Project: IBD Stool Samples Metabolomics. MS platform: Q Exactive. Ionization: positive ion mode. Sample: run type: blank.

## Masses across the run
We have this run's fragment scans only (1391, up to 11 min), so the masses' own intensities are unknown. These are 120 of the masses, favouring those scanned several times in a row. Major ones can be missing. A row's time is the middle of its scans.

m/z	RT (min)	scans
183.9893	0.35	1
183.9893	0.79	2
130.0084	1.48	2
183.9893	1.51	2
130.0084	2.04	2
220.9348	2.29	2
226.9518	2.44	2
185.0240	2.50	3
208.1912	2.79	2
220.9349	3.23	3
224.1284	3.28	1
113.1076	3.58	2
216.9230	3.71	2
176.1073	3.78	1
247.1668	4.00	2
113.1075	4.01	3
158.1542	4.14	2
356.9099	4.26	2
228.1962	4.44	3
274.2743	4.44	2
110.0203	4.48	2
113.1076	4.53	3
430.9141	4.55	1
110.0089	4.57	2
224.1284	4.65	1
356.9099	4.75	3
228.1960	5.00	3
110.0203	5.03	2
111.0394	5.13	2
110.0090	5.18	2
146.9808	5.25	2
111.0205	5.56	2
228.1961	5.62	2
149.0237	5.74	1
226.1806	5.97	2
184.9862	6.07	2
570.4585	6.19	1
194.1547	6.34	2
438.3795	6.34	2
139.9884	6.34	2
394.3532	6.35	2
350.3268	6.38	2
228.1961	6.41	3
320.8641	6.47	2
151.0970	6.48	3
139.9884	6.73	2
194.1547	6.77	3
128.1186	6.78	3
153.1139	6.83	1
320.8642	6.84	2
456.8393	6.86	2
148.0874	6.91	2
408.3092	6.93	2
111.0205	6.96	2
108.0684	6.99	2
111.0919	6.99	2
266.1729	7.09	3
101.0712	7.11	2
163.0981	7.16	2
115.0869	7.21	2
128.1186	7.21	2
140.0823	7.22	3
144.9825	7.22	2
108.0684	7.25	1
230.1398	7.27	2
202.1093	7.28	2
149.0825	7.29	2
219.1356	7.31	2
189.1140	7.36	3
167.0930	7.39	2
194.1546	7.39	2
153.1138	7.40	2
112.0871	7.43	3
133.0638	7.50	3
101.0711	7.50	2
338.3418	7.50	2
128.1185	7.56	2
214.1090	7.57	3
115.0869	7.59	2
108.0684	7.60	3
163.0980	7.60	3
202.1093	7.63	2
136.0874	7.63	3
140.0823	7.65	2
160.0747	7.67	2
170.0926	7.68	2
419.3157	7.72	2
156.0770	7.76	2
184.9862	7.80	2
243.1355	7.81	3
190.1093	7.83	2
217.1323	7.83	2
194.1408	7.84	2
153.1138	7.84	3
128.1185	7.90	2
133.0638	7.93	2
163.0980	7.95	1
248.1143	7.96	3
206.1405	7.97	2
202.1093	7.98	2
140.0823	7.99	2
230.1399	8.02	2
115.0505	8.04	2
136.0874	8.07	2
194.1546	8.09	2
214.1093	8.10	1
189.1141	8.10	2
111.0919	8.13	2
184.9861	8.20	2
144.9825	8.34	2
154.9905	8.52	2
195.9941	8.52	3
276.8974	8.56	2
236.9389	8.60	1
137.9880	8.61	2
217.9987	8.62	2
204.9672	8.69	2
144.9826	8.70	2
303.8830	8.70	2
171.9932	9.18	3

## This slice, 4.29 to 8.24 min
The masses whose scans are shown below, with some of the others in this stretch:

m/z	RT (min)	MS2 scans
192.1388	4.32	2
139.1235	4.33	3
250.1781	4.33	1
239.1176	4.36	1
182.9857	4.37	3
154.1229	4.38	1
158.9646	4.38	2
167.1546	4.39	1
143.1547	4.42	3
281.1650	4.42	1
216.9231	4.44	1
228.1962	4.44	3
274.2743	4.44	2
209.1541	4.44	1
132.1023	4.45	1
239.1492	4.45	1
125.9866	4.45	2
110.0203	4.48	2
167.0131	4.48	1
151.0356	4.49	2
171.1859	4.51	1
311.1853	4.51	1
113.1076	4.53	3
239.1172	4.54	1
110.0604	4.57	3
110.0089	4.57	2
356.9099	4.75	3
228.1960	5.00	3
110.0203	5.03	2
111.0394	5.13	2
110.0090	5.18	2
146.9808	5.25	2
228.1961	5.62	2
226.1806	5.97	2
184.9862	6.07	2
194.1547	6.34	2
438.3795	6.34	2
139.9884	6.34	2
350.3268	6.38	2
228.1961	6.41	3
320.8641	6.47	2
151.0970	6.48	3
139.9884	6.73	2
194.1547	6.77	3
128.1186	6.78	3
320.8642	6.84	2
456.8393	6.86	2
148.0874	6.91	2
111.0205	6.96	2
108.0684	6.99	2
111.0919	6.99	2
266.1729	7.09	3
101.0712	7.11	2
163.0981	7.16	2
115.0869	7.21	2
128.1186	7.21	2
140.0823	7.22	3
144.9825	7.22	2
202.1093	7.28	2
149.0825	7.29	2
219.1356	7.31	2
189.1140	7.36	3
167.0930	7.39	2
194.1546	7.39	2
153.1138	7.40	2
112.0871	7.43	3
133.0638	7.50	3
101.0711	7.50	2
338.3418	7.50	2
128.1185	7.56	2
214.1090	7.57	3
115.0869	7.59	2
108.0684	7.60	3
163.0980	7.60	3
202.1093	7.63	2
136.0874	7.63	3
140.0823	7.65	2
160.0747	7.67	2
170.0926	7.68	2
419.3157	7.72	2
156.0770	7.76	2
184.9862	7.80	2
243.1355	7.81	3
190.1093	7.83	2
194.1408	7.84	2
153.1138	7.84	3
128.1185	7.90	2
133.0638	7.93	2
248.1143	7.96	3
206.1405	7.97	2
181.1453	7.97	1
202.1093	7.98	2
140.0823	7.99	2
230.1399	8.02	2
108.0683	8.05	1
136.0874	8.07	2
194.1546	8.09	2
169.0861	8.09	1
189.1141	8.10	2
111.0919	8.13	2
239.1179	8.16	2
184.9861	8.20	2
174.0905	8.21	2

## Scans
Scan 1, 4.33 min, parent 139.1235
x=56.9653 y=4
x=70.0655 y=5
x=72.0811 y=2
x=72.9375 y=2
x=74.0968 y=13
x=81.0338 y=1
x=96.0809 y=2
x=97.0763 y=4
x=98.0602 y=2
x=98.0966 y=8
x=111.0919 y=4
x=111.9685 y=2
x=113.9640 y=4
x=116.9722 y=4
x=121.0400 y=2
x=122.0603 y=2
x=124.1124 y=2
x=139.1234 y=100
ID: Ion formula probably C8H15N2+. The call may need more than this one scan.
Peaks: m/z 70.0655 C4H8N+ (loss of C4H7N); m/z 72.0811 C4H10N+ (loss of C4H5N); m/z 74.0968 C4H12N+ (loss of C4H3N); m/z 96.0809 C6H10N+ (loss of C2H5N); m/z 97.0763 C5H9N2+ (loss of C3H6); m/z 98.0966 C6H12N+ (loss of C2H3N); m/z 111.0919 C6H11N2+ (loss of C2H4); m/z 139.1234 C8H15N2+ (precursor)

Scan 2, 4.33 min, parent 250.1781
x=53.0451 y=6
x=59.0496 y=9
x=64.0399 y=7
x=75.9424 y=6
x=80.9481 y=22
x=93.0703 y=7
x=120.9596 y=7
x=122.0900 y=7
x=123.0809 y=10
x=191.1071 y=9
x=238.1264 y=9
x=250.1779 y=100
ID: Ion formula C13H25NNaO2+; adduct and structure open. Another ion of the same compound would help confirm this.

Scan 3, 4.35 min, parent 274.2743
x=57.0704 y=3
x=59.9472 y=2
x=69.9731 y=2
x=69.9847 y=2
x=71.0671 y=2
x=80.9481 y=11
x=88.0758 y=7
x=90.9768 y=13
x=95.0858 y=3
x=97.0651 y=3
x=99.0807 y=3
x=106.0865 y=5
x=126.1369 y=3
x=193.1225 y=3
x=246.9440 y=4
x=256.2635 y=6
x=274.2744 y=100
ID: Ion formula C16H36NO2+; adduct and structure open.

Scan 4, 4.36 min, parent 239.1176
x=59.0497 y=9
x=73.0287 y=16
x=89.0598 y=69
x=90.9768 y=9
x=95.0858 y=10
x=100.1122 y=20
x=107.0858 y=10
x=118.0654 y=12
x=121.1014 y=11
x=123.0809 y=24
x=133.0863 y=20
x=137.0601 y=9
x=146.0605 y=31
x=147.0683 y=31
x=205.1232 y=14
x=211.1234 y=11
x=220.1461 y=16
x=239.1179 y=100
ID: Ion formula probably C15H15N2O+. This scan alone may not settle the call.

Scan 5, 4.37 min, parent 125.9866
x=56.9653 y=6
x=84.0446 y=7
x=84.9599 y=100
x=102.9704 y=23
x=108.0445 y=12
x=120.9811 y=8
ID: Likely calcium adduct ion: CaC3H4NO2+.

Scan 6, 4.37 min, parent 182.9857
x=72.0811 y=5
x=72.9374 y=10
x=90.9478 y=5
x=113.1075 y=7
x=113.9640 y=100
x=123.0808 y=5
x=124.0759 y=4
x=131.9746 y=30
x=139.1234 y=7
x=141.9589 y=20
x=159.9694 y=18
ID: Likely inorganic or metal-containing ion.

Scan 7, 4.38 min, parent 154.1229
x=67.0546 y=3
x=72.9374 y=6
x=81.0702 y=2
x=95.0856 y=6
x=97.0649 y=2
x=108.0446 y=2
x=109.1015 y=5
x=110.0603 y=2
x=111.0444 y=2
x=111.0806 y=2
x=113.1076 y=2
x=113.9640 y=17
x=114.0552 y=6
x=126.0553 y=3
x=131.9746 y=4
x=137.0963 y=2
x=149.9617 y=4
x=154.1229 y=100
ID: Ion formula C9H16NO+; adduct and structure open. This scan alone may not settle the call.

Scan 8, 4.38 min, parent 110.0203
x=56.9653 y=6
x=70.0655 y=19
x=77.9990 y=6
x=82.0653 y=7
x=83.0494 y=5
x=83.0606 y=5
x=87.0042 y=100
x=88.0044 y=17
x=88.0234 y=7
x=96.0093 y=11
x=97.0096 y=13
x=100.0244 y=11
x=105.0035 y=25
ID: Likely inorganic or metal-containing ion.

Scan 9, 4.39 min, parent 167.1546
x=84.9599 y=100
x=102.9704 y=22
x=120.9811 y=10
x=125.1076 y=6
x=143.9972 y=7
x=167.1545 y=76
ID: Ion formula probably C10H19N2+. The call may need more than this one scan. Much of the strong signal is not assigned to this ion.

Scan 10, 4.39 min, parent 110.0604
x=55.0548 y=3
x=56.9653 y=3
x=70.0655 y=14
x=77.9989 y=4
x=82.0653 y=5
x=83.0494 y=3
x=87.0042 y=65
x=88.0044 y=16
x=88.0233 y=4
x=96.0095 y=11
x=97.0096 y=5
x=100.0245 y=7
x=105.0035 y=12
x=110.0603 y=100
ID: Ion formula probably C6H8NO+. The call may need more than this one scan.

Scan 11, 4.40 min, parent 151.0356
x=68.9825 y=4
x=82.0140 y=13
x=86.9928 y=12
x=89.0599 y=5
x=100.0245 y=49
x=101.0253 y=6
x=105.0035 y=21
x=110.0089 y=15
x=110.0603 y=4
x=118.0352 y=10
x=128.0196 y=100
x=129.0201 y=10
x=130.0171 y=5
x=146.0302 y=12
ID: Likely magnesium adduct ion: MgC5H7N2O2+.

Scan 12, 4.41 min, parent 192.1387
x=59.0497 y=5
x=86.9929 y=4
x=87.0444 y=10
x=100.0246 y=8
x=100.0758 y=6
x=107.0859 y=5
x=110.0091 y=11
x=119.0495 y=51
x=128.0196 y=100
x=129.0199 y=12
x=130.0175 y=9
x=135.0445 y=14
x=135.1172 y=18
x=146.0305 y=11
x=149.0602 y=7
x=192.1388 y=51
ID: Ion formula probably C12H18NO+. Much of the strong signal is not assigned to this ion.

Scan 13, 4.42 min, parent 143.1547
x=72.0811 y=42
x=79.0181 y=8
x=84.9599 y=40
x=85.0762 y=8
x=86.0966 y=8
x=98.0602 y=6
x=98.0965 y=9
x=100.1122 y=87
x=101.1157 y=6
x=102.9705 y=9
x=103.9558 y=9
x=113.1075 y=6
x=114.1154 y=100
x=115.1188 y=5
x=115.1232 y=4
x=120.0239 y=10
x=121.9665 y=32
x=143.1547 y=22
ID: Ion C8H19N2+, likely [M+H]+ of C8H18N2; structure open.
Peaks: m/z 72.0811 C4H10N+ (loss of C4H9N); m/z 85.0762 C4H9N2+ (loss of C4H10); m/z 86.0966 C5H12N+ (loss of C3H7N); m/z 98.0965 C6H12N+ (loss of C2H7N); m/z 100.1122 C6H14N+ (loss of C2H5N); m/z 113.1075 C6H13N2+ (loss of C2H6); m/z 115.1232 C6H15N2+ (loss of C2H4); m/z 143.1547 C8H19N2+ (precursor)

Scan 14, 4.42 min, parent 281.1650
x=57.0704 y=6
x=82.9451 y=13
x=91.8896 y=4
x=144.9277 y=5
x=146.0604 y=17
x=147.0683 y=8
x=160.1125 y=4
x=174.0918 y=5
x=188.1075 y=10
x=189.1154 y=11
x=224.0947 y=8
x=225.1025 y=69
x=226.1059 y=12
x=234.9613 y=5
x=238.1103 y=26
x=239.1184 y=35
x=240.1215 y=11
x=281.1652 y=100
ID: Ion formula probably C18H21N2O+.
Peaks: m/z 57.0704 C4H9+; m/z 146.0604 C9H8NO+; m/z 147.0683 C9H9NO+•; m/z 160.1125 C11H14N+; m/z 174.0918 C11H12NO+; m/z 188.1075 C12H14NO+ (loss of C6H7N); m/z 189.1154 C12H15NO+•; m/z 224.0947 C14H12N2O+•; m/z 225.1025 C14H13N2O+ (loss of C4H8); m/z 238.1103 C15H14N2O+•; m/z 239.1184 C15H15N2O+ (loss of C3H6); m/z 281.1652 C18H21N2O+ (precursor)

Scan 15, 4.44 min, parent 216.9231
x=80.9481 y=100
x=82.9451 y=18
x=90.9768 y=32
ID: Likely salt cluster ion: C2O2ClF3Na3+.

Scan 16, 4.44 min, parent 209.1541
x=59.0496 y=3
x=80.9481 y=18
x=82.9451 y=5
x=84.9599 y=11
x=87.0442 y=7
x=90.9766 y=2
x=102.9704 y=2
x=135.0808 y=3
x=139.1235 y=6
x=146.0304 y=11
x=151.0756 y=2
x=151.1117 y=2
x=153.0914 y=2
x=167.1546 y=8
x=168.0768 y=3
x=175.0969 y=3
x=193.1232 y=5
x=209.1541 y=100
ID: Ion formula probably C13H21O2+. This scan alone may not settle the call.

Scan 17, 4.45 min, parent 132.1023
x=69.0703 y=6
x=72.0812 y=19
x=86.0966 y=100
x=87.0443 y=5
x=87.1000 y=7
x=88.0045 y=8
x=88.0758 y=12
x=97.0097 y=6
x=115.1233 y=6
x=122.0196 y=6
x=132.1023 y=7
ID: [M+H]+ of C6H13NO2; a weak lead is Leucine, CC(C)CC(N)C(=O)O or something close to it. Likely class: Carboxylic acids and derivatives.
Peaks: m/z 69.0703 C5H9+ (loss of CH5NO2); m/z 72.0812 C4H10N+ (loss of C2H4O2); m/z 86.0966 C5H12N+ (loss of CH2O2); m/z 87.0443 C4H7O2+ (loss of C2H7N); m/z 88.0758 C4H10NO+ (loss of C2H4O); m/z 132.1023 C6H14NO2+ (precursor)

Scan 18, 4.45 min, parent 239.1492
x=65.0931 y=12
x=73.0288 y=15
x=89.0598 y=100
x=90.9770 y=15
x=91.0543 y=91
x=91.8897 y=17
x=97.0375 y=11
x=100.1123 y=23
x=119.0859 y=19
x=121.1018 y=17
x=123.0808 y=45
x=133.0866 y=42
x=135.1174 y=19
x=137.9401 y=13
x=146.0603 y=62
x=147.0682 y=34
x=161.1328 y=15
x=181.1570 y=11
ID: Tentatively pentaethylene glycol, OCCOCCOCCOCCOCCO (C10H22O6, [M+H]+). Likely class: Organooxygen compounds.
Structure candidates for C10H22O6 [M+H]+, most likely first: 0.68 pentaethylene glycol, OCCOCCOCCOCCOCCO; 0.32 not listed
Peaks: m/z 73.0288 C3H5O2+; m/z 89.0598 C4H9O2+; m/z 91.0543 C7H7+; m/z 119.0859 C9H11+; m/z 121.1018 C9H13+; m/z 123.0808 C8H11O+; m/z 133.0866 C6H13O3+

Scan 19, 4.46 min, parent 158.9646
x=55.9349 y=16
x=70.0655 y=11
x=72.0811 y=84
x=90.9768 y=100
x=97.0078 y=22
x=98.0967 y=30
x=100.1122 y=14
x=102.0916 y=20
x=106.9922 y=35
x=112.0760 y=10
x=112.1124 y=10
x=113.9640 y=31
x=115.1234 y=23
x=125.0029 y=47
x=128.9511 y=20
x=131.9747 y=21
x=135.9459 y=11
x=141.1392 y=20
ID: No annotation.

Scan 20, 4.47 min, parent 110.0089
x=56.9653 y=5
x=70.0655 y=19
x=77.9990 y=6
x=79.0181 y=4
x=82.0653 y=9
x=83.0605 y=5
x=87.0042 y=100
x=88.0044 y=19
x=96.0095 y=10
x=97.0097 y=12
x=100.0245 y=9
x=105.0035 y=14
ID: Likely magnesium adduct ion: MgC3H4NO2+.

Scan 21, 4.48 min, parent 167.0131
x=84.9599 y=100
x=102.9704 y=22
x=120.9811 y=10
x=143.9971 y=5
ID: Likely inorganic or metal-containing ion.

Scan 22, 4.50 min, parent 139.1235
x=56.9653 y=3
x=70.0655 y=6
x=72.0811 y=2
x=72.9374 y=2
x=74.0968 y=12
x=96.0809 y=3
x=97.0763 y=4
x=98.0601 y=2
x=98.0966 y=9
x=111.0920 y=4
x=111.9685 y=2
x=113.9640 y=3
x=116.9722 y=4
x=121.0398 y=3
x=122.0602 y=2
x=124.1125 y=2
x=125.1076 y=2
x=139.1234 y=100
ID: Ion formula probably C8H15N2+. This scan alone may not settle the call.
Peaks: m/z 70.0655 C4H8N+ (loss of C4H7N); m/z 72.0811 C4H10N+ (loss of C4H5N); m/z 74.0968 C4H12N+ (loss of C4H3N); m/z 96.0809 C6H10N+ (loss of C2H5N); m/z 97.0763 C5H9N2+ (loss of C3H6); m/z 98.0966 C6H12N+ (loss of C2H3N); m/z 111.0920 C6H11N2+ (loss of C2H4); m/z 125.1076 C7H13N2+ (loss of CH2); m/z 139.1234 C8H15N2+ (precursor)

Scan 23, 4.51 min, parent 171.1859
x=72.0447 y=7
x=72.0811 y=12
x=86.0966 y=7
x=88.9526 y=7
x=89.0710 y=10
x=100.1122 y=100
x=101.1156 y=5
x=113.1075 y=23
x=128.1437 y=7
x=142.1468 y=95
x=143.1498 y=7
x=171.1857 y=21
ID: Ion C10H23N2+, likely [M+H]+ of C10H22N2; structure open.
Structure candidates for C10H22N2 [M+H]+, most likely first: 0.17 N,N,N',N'-tetraethylethene-1,2-diamine, CCN(C=CN(CC)CC)CC; 0.83 not listed
Peaks: m/z 72.0811 C4H10N+ (loss of C6H13N); m/z 86.0966 C5H12N+ (loss of C5H11N); m/z 100.1122 C6H14N+ (loss of C4H9N); m/z 113.1075 C6H13N2+ (loss of C4H10); m/z 128.1437 C8H18N+ (loss of C2H5N); m/z 171.1857 C10H23N2+ (precursor)

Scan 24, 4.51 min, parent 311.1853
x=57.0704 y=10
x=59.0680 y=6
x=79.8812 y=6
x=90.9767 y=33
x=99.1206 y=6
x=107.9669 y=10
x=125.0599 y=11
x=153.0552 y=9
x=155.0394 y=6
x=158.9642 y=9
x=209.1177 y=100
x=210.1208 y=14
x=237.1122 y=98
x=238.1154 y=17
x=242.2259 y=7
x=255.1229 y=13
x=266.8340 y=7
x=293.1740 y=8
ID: Ion C17H27O5+, likely [M+H]+ of C17H26O5; structure open. This scan alone may not settle the call.
Peaks: m/z 57.0704 C4H9+; m/z 125.0599 C7H9O2+; m/z 153.0552 C8H9O3+; m/z 209.1177 C12H17O3+; m/z 237.1122 C13H17O4+ (loss of C4H10O); m/z 255.1229 C13H19O5+ (loss of C4H8)

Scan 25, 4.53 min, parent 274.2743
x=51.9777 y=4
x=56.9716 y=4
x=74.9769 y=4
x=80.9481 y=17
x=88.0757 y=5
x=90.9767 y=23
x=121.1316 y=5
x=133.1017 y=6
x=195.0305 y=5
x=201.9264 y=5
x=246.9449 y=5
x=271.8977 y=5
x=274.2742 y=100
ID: Ion formula probably C16H36NO2+.

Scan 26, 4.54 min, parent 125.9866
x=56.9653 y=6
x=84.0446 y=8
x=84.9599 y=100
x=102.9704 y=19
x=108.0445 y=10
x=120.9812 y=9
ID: Likely calcium adduct ion: CaC3H4NO2+.

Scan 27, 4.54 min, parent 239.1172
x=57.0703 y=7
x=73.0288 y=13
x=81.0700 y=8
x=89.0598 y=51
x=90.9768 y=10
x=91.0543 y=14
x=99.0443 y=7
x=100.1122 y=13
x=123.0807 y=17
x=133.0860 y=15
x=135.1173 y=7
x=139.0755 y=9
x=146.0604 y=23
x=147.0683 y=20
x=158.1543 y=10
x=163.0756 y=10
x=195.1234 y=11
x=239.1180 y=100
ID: Ion formula probably C15H15N2O+. This scan alone may not settle the call.

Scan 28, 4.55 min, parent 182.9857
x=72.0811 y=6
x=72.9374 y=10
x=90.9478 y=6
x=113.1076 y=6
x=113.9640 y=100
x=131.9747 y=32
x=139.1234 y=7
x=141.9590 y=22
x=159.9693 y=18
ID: Likely inorganic or metal-containing ion.

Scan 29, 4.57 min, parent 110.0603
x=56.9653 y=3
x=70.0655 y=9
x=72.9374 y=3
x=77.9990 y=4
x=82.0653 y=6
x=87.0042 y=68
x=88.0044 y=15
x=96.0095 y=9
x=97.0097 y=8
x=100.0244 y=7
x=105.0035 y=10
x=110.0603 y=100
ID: Ion formula probably C6H8NO+. The call may need more than this one scan.

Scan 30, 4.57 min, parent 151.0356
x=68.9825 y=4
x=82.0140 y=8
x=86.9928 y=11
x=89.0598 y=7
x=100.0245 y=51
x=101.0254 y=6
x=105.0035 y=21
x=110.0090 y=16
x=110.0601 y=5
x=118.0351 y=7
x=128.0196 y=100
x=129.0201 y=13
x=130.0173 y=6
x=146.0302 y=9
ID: Likely magnesium adduct ion: MgC5H7N2O2+.

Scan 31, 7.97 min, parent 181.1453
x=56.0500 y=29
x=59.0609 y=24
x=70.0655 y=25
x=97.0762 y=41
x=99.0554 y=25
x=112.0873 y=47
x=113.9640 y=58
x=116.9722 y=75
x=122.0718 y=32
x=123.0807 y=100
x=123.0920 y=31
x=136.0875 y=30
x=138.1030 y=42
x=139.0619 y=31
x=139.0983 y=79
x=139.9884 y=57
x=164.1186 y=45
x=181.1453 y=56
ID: Ion formula C9H17N4+; adduct and structure open. Another ion of the same compound would help confirm this.
Peaks: m/z 56.0500 C3H6N+; m/z 59.0609 C2H7N2+; m/z 70.0655 C4H8N+; m/z 97.0762 C5H9N2+ (loss of C4H8N2); m/z 112.0873 C5H10N3+ (loss of C4H7N); m/z 122.0718 C6H8N3+ (loss of C3H9N); m/z 123.0920 C7H11N2+ (loss of C2H6N2); m/z 136.0875 C7H10N3+ (loss of C2H7N); m/z 138.1030 C7H12N3+ (loss of C2H5N); m/z 139.0983 C6H11N4+ (loss of C3H6); m/z 164.1186 C9H14N3+ (loss of NH3); m/z 181.1453 C9H17N4+ (precursor)

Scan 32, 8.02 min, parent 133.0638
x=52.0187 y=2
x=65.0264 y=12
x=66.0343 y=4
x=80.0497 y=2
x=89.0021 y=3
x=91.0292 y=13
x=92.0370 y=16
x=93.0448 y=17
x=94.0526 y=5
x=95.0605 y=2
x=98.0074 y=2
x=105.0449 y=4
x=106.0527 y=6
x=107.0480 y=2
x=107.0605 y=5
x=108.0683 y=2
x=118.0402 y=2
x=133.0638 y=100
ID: Losses from the precursor: HCN to 106.0527. Small ions: 118.0402 C6H4N3+, 105.0449 C6H5N2+, 93.0448 C5H5N2+, 91.0292 C5H3N2+, 66.0343 C4H4N+.

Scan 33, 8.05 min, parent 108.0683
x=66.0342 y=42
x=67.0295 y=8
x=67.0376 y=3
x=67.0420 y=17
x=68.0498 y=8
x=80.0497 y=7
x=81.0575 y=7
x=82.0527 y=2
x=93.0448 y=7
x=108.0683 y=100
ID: Losses from the precursor: HCN to 81.0575. Small ions: 93.0448 C5H5N2+, 80.0497 C5H6N+, 68.0498 C4H6N+, 67.0295 C3H3N2+, 66.0342 C4H4N+.

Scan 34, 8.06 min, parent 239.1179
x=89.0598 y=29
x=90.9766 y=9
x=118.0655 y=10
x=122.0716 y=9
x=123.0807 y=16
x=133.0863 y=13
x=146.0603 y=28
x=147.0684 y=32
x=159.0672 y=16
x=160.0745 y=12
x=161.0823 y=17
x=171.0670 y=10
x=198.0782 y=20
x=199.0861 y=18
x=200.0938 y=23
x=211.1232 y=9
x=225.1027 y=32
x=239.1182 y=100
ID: Ion C15H15N2O+, likely [M+H]+ of C15H14N2O; structure open. This scan alone may not settle the call.
Peaks: m/z 118.0655 C8H8N+; m/z 123.0807 C8H11O+; m/z 146.0603 C9H8NO+ (loss of C6H7N); m/z 147.0684 C9H9NO+•; m/z 159.0672 C10H9NO+•; m/z 198.0782 C12H10N2O+•; m/z 199.0861 C12H11N2O+ (loss of C3H4); m/z 211.1232 C14H15N2+ (loss of CO); m/z 225.1027 C14H13N2O+ (loss of CH2); m/z 239.1182 C15H15N2O+ (precursor)

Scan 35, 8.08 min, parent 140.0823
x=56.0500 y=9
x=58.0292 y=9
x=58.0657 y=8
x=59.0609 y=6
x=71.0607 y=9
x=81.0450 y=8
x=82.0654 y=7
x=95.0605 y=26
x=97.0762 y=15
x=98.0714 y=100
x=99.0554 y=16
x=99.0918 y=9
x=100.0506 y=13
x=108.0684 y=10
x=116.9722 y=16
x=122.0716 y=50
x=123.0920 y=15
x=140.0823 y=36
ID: Ion C6H10N3O+, likely [M+H]+ of C6H9N3O; structure open.
Peaks: m/z 56.0500 C3H6N+ (loss of C3H4N2O); m/z 58.0292 C2H4NO+ (loss of C4H6N2); m/z 58.0657 C3H8N+ (loss of C3H2N2O); m/z 59.0609 C2H7N2+ (loss of C4H3NO); m/z 71.0607 C3H7N2+ (loss of C3H3NO); m/z 81.0450 C4H5N2+ (loss of C2H5NO); m/z 82.0654 C5H8N+ (loss of CH2N2O); m/z 95.0605 C5H7N2+ (loss of CH3NO); m/z 97.0762 C5H9N2+ (loss of HNCO); m/z 98.0714 C4H8N3+ (loss of C2H2O); m/z 99.0554 C4H7N2O+ (loss of C2H3N); m/z 100.0506 C3H6N3O+ (loss of C3H4); m/z 122.0716 C6H8N3+ (loss of H2O); m/z 140.0823 C6H10N3O+ (precursor)

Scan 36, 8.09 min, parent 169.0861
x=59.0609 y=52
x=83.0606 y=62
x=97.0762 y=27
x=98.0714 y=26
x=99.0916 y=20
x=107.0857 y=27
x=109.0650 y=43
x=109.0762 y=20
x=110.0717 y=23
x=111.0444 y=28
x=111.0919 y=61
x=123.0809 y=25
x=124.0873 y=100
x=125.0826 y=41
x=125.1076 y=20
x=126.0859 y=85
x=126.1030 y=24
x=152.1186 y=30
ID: Losses from the precursor: CH2O2 to 123.0809, C2H4O2 to 109.0650. Small ions: 124.0873 C6H10N3+, 123.0809 C8H11O+, 111.0919 C6H11N2+, 111.0444 C6H7O2+, 110.0717 C5H8N3+, 109.0762 C6H9N2+, 109.0650 C7H9O+, 107.0857 C8H11+, 99.0916 C5H11N2+, 98.0714 C4H8N3+, 97.0762 C5H9N2+, 59.0609 C2H7N2+. Often a marker: 110.0717 (histidine immonium); isomers are possible.

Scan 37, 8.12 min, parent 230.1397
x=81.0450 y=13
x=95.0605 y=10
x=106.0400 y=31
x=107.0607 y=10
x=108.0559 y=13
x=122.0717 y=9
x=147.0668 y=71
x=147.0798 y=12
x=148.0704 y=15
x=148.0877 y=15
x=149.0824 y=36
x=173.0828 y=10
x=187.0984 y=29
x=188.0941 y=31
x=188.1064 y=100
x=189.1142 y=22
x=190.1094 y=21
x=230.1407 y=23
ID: Ion C12H16N5+, likely [M+H]+ of C12H15N5; structure open. This scan alone may not settle the call.
Peaks: m/z 81.0450 C4H5N2+; m/z 95.0605 C5H7N2+; m/z 106.0400 C5H4N3+; m/z 107.0607 C6H7N2+; m/z 108.0559 C5H6N3+; m/z 122.0717 C6H8N3+; m/z 147.0668 C7H7N4+ (loss of C5H9N); m/z 147.0798 C8H9N3+•; m/z 148.0877 C8H10N3+ (loss of C4H6N2); m/z 149.0824 C7H9N4+ (loss of C5H7N); m/z 173.0828 C9H9N4+ (loss of C3H7N); m/z 187.0984 C10H11N4+ (loss of C2H5N); m/z 188.0941 C9H10N5+ (loss of C3H6); m/z 188.1064 C10H12N4+•; m/z 189.1142 C10H13N4+ (loss of C2H3N); m/z 230.1407 C12H16N5+ (precursor)

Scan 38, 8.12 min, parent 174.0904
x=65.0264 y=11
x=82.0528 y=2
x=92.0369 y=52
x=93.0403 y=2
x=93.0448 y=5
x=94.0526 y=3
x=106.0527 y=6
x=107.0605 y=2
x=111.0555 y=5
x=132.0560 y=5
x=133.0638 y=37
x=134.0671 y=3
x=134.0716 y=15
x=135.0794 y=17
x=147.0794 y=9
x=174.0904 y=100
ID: Losses from the precursor: HCN to 147.0794. Small ions: 134.0716 C7H8N3+, 132.0560 C7H6N3+.

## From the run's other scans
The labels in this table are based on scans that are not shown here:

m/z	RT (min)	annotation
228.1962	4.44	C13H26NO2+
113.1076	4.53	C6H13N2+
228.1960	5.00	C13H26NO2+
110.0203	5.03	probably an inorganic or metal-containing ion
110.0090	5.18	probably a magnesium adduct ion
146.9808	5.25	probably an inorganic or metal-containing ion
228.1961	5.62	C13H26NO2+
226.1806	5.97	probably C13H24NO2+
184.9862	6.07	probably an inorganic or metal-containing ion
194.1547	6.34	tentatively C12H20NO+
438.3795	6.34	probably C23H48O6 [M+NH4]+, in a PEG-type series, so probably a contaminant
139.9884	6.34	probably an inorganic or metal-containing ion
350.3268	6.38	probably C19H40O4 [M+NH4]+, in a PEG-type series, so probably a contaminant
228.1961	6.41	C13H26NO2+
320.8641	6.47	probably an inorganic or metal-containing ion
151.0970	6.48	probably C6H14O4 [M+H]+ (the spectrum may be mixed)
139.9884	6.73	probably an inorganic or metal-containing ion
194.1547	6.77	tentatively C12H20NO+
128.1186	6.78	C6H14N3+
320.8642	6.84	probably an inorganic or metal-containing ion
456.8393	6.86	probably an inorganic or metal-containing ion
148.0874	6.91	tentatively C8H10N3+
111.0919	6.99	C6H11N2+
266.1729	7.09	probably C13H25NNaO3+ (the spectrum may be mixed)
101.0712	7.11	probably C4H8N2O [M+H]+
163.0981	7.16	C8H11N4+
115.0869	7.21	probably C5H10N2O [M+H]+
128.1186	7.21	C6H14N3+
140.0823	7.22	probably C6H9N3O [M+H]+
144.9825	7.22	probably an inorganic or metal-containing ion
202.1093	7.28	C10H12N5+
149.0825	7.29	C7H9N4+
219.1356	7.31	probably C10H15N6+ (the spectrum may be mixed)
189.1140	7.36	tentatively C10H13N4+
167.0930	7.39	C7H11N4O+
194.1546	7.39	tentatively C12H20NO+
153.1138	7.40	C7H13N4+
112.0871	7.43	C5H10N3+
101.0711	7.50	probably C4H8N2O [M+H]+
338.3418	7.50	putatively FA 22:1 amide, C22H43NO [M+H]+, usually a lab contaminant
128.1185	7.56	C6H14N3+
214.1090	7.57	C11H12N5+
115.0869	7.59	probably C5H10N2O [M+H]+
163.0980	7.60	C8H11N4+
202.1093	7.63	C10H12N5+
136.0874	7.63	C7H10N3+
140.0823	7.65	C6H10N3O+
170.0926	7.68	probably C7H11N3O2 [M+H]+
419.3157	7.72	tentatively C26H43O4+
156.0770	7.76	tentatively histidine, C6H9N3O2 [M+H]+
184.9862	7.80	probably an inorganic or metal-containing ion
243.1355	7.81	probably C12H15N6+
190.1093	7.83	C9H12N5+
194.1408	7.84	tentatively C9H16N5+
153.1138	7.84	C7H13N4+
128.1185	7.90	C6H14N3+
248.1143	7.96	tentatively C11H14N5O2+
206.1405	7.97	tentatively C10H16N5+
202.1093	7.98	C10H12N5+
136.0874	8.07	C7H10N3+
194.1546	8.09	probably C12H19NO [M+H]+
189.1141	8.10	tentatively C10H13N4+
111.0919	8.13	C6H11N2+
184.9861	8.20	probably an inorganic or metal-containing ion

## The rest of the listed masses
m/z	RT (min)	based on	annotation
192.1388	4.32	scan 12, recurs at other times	tentatively C12H18NO+ (the spectrum may be mixed) (perhaps background, or a peak's tail)
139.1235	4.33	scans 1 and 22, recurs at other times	tentatively C8H15N2+ (perhaps background, or a peak's tail)
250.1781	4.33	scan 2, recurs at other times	probably C13H25NNaO2+ (perhaps background, or a peak's tail)
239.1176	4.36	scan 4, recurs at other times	tentatively C15H15N2O+ (perhaps background, or a peak's tail)
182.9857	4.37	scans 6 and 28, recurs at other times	probably an inorganic or metal-containing ion (perhaps background, or a peak's tail)
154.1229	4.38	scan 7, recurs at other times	probably C9H16NO+ (perhaps background, or a peak's tail)
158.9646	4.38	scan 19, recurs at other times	not assigned (perhaps background, or a peak's tail)
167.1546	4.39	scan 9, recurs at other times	tentatively C10H19N2+ (the spectrum may be mixed) (perhaps background, or a peak's tail)
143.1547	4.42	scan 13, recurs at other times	probably C8H18N2 [M+H]+ (perhaps background, or a peak's tail)
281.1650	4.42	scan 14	tentatively C18H21N2O+
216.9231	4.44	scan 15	probably a salt cluster ion
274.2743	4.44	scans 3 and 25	probably C16H36NO2+
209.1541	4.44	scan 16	tentatively C13H21O2+
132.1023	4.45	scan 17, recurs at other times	tentatively Leucine or an isomer, C6H13NO2 [M+H]+ (perhaps background, or a peak's tail)
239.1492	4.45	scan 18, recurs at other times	tentatively pentaethylene glycol, C10H22O6 [M+H]+, usually a lab contaminant (perhaps background, or a peak's tail)
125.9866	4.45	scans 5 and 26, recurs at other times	probably a calcium adduct ion (perhaps background, or a peak's tail)
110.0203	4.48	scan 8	probably an inorganic or metal-containing ion
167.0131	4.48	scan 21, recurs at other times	probably an inorganic or metal-containing ion (perhaps background, or a peak's tail)
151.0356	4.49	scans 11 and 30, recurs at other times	probably a magnesium adduct ion (perhaps background, or a peak's tail)
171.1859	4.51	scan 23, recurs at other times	probably C10H22N2 [M+H]+ (perhaps background, or a peak's tail)
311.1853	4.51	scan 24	probably C17H26O5 [M+H]+
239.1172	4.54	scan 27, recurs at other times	tentatively C15H15N2O+ (perhaps background, or a peak's tail)
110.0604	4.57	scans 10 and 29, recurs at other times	tentatively C6H8NO+ (perhaps background, or a peak's tail)
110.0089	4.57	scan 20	probably a magnesium adduct ion
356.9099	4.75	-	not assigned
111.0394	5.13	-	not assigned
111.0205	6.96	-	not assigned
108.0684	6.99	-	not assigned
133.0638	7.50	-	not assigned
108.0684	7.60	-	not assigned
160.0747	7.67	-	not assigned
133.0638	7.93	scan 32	not assigned
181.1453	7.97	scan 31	probably C9H17N4+
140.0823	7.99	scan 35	probably C6H9N3O [M+H]+
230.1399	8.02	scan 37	probably C12H15N5 [M+H]+
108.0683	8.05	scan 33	not assigned
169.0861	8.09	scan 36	not assigned
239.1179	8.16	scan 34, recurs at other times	probably C15H14N2O [M+H]+ (perhaps background, or a peak's tail)
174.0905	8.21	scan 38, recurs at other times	not assigned (perhaps background, or a peak's tail)